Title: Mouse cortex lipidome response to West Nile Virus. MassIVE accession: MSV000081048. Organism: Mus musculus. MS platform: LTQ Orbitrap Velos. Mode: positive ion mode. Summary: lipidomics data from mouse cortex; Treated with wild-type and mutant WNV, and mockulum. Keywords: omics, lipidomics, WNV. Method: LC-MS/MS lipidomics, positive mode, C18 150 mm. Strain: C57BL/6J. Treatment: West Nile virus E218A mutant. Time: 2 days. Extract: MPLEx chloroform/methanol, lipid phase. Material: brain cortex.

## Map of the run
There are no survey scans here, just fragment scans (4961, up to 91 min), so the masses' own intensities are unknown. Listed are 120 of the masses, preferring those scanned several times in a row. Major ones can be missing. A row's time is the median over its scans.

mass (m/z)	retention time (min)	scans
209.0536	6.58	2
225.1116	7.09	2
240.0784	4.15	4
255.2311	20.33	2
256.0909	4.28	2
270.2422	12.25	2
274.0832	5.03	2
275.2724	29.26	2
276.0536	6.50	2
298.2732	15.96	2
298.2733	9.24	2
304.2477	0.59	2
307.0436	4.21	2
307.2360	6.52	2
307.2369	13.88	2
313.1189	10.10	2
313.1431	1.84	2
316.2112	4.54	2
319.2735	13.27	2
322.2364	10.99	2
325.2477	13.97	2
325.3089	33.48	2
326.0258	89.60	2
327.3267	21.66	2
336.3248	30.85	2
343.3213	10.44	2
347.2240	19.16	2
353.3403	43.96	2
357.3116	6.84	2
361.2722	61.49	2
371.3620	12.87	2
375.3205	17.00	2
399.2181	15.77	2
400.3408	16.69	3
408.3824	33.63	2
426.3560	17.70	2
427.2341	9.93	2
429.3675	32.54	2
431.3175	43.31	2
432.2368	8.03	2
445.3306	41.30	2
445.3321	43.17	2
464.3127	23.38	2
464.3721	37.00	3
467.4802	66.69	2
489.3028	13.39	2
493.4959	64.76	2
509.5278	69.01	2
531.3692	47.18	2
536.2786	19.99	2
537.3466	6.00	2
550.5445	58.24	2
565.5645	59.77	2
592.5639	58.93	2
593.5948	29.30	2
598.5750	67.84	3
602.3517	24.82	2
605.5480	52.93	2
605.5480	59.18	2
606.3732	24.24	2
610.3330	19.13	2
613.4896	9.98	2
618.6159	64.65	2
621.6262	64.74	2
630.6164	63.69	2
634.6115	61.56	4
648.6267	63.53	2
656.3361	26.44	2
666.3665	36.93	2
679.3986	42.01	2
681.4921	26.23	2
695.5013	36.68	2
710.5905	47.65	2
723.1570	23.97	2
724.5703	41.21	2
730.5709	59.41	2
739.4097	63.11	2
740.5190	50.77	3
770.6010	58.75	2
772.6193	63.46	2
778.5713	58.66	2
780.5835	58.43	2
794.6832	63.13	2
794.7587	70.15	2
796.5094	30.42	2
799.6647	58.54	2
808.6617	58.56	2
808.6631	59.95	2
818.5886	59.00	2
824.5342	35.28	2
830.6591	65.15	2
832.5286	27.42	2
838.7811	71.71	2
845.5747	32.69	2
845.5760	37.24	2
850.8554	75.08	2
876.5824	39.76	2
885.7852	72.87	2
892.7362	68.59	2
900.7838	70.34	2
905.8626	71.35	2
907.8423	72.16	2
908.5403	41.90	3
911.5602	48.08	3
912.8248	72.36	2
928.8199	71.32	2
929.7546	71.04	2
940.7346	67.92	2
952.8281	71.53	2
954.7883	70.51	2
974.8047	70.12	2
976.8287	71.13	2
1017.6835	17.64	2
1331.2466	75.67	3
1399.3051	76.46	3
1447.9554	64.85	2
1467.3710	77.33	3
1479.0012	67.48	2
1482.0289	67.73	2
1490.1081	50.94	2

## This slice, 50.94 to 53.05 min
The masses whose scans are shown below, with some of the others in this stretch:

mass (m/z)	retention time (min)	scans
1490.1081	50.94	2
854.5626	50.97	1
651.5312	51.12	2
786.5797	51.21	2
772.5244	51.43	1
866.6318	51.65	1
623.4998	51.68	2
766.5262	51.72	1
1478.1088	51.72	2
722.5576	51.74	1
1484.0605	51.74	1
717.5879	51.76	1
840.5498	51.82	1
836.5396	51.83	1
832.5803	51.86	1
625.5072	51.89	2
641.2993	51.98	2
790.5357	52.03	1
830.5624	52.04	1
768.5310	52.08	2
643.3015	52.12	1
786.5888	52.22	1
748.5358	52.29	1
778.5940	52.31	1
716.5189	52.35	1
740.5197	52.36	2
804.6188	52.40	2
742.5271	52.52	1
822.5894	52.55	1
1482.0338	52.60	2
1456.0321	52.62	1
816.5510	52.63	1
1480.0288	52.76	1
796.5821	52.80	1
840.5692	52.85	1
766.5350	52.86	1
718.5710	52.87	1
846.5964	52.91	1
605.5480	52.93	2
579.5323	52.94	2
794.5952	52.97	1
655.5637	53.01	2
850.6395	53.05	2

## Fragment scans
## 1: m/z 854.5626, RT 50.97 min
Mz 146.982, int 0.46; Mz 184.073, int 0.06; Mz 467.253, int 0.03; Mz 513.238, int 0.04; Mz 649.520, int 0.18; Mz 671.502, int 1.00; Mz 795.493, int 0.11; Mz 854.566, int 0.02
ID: C48H82NNaO8P+; most likely C48H82NO8P as [M+Na]+. No structure assigned. (p = 0.87)

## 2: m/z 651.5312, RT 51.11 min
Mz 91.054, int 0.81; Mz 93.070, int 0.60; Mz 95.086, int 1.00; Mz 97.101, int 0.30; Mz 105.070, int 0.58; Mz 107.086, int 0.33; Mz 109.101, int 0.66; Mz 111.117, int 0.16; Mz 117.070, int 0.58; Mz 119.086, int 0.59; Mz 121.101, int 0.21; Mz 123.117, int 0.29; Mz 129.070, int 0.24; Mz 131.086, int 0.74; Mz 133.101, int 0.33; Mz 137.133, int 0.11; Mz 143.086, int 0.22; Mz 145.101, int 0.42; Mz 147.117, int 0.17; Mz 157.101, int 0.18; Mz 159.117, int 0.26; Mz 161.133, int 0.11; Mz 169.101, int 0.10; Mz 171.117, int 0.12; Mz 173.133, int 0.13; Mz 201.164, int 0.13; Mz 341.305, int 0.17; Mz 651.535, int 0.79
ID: Fragments: 131.086 C10H11+, 109.101 C8H13+, 95.086 C7H11+, 91.054 C7H7+. C43H71O4+; most likely C43H72O5 as [M+H-H2O]+. No structure assigned. (p = 0.95)

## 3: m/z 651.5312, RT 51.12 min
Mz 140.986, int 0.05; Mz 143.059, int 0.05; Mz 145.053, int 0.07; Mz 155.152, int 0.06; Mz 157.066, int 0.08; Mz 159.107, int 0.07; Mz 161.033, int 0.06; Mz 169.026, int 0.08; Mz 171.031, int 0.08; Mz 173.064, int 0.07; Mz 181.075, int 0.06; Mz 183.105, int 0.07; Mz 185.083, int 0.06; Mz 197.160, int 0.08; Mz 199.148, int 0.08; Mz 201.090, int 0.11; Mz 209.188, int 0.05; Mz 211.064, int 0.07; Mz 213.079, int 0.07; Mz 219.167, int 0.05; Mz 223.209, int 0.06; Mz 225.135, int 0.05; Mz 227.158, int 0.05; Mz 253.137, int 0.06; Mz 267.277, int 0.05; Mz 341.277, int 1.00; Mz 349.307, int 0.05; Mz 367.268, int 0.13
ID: Composition C43H71O4+; not identified further. A better scan would help confirm this. Some main peaks are unassigned, so the spectrum may be mixed.

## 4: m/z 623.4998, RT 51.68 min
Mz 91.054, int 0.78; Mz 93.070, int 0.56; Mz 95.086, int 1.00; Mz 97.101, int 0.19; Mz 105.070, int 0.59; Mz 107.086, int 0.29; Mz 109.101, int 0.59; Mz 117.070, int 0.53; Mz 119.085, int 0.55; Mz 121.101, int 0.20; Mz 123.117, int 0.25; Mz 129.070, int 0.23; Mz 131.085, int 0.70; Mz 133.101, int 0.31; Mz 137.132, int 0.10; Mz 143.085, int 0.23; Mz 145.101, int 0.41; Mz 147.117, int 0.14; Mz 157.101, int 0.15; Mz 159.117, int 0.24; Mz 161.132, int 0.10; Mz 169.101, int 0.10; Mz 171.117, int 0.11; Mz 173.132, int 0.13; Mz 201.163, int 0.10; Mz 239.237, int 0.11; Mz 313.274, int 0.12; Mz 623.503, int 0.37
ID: Fragment formulas: 131.085 C10H11+, 109.101 C8H13+, 105.070 C8H9+, 95.086 C7H11+, 93.070 C7H9+, 91.054 C7H7+. C41H67O4+; most likely C41H68O5 as [M+H-H2O]+. No structure assigned. (p = 0.96)

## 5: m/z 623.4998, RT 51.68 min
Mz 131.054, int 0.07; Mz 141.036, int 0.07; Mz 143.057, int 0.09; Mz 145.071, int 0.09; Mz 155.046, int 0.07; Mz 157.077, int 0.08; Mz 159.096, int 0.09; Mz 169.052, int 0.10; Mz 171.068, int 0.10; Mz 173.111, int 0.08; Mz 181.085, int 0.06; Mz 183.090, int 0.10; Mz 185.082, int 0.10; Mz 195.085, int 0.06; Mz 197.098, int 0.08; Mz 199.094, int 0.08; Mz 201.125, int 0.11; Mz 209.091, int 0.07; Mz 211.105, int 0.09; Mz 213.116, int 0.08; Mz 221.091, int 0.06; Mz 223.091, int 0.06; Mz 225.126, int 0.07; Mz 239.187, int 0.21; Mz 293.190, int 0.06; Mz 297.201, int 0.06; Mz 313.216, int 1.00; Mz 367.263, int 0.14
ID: C41H67O4+; most likely C41H68O5 as [M+H-H2O]+. No structure assigned. A better scan would help confirm this. (p = 0.90)

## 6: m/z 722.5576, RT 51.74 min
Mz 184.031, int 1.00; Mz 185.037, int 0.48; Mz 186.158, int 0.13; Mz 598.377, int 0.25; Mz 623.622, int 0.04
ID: Tentative composition C39H79NO8P+. The selected precursor is its M+2 isotope peak. (p = 0.52)

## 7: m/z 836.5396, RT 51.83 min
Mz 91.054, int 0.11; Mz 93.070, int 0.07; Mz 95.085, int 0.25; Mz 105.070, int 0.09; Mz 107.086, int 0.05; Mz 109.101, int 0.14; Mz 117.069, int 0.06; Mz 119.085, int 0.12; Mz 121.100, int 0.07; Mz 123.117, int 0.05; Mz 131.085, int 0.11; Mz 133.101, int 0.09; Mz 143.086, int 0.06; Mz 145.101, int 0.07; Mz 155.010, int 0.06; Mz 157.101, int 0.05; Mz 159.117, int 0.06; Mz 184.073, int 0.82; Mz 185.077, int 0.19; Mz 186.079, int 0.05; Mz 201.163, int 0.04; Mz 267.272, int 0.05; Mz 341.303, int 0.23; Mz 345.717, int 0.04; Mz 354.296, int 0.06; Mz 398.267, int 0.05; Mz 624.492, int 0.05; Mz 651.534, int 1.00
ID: Assigned ions: 341.303 C21H41O3+, 119.085 C9H11+, 109.101 C8H13+, 95.085 C7H11+. Fragments are those of a phosphatidylserine. Mass fits PS 40:6, C46H78NO10P, as [M+H]+.

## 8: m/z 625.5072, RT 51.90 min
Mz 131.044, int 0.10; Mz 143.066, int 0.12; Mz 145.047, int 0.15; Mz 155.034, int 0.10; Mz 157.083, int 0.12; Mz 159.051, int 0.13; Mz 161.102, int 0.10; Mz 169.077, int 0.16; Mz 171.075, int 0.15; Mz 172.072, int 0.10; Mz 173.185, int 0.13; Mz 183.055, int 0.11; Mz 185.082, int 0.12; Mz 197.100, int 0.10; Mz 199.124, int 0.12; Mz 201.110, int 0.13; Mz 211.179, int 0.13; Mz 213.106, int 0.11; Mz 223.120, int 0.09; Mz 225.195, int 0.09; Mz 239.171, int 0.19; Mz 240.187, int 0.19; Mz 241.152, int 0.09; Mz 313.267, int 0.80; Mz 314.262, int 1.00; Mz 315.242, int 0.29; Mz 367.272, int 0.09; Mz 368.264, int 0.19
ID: Tentative composition C41H67O4+. The selected precursor is its M+2 isotope peak.

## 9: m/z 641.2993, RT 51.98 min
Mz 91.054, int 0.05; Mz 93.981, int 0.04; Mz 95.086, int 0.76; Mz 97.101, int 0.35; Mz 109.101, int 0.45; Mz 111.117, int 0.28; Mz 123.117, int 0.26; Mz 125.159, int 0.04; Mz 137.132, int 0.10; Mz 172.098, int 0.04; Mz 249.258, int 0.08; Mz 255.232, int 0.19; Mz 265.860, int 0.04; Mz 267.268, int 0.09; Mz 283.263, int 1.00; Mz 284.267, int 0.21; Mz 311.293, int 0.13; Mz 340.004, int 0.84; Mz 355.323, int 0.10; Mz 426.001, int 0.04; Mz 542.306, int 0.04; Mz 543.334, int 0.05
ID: Small ions: 123.117 C9H15+, 111.117 C8H15+, 109.101 C8H13+, 97.101 C7H13+, 95.086 C7H11+.

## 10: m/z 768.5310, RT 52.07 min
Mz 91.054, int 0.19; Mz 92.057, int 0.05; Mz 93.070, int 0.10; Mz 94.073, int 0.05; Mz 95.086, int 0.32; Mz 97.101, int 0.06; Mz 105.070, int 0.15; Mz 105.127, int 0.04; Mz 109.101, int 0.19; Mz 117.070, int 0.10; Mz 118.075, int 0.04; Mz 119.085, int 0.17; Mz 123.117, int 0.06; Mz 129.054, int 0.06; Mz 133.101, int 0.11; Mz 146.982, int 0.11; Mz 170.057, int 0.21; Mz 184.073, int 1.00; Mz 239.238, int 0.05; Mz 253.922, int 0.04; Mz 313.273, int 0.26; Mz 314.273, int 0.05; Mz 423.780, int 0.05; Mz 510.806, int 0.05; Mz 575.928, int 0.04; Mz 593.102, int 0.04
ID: Small ions: 119.085 C9H11+, 109.101 C8H13+, 105.070 C8H9+, 95.086 C7H11+, 91.054 C7H7+.

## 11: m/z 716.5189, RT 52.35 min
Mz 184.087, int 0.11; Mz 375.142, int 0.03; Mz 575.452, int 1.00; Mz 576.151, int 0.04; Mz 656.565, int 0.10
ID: Composition C39H75NO8P+; not identified further. A better scan would help confirm this.

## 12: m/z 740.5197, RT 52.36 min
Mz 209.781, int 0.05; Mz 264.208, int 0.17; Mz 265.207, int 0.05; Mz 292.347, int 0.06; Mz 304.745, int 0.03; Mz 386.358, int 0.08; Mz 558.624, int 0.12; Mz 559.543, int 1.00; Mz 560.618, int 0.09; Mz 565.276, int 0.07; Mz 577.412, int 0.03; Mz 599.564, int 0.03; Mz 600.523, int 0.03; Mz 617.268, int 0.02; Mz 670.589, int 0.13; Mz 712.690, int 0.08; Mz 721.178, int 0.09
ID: Tentative composition C41H75NO8P+.

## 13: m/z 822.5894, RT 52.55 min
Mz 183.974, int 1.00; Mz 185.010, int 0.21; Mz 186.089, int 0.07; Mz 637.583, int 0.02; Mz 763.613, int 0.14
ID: Tentative composition C47H83NO8P+. The selected precursor is its M+2 isotope peak.

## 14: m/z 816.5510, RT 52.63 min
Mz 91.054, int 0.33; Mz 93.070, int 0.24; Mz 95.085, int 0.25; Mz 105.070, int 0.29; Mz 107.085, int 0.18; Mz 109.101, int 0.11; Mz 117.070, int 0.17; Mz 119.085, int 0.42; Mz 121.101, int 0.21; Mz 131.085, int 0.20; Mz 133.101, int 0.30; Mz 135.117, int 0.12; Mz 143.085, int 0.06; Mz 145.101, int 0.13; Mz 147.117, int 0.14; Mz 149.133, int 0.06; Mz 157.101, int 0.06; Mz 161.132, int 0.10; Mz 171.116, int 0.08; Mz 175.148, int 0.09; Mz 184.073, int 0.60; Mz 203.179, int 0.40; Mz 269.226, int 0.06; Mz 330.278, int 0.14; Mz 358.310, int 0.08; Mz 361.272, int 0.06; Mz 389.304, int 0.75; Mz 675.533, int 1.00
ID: Assigned product ions: 389.304 C25H41O3+, 184.073 C5H15NO4P+. Composition C47H79NO8P+; not identified further. (p = 1.00)

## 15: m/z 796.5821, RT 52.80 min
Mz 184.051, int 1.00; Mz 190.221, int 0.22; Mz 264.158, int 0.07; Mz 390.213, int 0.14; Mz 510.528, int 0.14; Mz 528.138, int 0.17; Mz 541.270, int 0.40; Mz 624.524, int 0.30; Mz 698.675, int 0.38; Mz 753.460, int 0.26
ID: Tentative composition C45H83NO8P+.

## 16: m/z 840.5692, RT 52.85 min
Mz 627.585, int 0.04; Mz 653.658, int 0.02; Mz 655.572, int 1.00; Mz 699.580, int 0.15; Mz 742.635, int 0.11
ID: C46H83NO10P+; most likely C46H82NO10P as [M+H]+. No structure assigned. (p = 0.72)

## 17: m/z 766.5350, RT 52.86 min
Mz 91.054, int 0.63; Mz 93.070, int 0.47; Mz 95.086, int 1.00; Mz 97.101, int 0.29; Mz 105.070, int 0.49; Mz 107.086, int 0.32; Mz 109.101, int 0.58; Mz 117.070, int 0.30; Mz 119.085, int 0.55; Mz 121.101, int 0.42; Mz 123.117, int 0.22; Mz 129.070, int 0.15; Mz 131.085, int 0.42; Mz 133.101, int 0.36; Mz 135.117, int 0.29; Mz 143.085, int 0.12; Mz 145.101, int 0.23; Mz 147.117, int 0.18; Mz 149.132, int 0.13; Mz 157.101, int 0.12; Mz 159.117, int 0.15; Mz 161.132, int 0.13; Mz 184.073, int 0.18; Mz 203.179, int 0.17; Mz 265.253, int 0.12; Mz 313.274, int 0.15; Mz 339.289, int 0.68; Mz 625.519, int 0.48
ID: Peaks explained: 339.289 C21H39O3+, 109.101 C8H13+, 95.086 C7H11+, 91.054 C7H7+. Composition C43H77NO8P+; not identified further. (p = 0.99) Class: Glycerophospholipids.

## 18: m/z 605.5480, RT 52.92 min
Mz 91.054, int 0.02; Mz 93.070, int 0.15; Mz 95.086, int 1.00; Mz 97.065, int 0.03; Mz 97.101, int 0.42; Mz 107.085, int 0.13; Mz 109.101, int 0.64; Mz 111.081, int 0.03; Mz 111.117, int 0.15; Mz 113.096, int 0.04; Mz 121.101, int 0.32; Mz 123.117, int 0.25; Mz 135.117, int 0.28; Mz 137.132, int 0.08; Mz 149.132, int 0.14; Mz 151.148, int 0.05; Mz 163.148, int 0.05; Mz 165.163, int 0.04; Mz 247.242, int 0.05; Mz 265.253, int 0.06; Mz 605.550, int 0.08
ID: Fragments: 109.101 C8H13+, 97.101 C7H13+, 95.086 C7H11+. C39H73O4+; most likely C39H74O5 as [M+H-H2O]+. No structure assigned. (p = 0.95) Class: Glycerolipids.

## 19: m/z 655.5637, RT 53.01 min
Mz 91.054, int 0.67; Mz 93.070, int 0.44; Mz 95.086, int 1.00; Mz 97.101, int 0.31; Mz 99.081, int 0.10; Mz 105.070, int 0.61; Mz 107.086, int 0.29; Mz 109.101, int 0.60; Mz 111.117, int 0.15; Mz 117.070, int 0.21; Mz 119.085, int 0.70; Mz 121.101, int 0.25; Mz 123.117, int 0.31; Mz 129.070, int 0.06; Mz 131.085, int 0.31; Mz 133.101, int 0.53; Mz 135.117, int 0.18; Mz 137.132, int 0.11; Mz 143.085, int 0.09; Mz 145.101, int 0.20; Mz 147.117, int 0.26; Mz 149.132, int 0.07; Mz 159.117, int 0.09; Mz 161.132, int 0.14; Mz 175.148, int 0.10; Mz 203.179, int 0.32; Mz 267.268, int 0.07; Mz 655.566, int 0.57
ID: Fragment formulas: 119.085 C9H11+, 105.070 C8H9+, 95.086 C7H11+, 91.054 C7H7+. C43H75O4+; most likely C43H76O5 as [M+H-H2O]+. No structure assigned. (p = 0.97)

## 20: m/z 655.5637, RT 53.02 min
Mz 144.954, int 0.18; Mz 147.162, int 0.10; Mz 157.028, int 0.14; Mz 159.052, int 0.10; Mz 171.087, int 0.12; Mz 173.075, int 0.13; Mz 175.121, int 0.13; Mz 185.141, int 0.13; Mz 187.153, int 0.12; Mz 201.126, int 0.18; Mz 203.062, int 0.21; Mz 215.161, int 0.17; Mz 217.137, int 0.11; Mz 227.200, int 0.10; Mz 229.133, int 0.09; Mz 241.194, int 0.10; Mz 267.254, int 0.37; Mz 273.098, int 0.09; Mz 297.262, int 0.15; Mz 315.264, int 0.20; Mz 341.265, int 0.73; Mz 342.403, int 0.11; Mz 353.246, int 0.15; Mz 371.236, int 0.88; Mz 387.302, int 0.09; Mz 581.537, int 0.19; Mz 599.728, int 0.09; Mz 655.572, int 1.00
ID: Small ions: 171.087 C6H11N4O2+.

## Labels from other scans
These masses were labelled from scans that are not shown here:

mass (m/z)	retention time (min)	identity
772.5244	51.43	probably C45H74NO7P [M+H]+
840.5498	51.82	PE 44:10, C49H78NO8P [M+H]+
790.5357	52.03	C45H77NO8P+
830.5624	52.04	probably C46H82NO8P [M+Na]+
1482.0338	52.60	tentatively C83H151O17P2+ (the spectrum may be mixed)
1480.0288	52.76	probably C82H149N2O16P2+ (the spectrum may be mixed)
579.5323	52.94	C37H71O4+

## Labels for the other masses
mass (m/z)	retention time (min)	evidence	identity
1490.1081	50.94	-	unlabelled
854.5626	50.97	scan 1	probably C48H82NO8P [M+Na]+
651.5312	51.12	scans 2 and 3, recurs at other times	probably C43H72O5 [M+H-H2O]+ (perhaps background, or a peak's tail)
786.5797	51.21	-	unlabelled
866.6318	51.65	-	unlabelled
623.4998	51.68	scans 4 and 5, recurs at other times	probably C41H68O5 [M+H-H2O]+ (perhaps background, or a peak's tail)
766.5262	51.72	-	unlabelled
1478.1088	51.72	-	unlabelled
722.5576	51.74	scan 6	perhaps an isotope peak of C39H79NO8P+
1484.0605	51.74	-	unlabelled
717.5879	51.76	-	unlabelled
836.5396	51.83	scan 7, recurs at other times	PS 40:6, C46H78NO10P [M+H]+ (perhaps background, or a peak's tail)
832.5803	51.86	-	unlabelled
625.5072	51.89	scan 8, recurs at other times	perhaps an isotope peak of C41H67O4+ (perhaps background, or a peak's tail)
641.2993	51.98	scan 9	unlabelled
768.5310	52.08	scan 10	unlabelled
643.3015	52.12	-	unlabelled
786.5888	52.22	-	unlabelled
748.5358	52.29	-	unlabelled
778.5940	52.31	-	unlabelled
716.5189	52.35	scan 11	probably C39H75NO8P+
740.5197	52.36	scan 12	tentatively C41H75NO8P+
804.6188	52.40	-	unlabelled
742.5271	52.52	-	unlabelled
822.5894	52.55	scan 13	perhaps an isotope peak of C47H83NO8P+
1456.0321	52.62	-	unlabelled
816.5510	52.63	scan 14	C47H79NO8P+
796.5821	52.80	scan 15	tentatively C45H83NO8P+
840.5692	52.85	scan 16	probably C46H82NO10P [M+H]+
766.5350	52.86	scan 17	C43H77NO8P+
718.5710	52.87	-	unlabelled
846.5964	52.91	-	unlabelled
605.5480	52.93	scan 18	probably C39H74O5 [M+H-H2O]+
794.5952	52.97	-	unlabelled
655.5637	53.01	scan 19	probably C43H76O5 [M+H-H2O]+
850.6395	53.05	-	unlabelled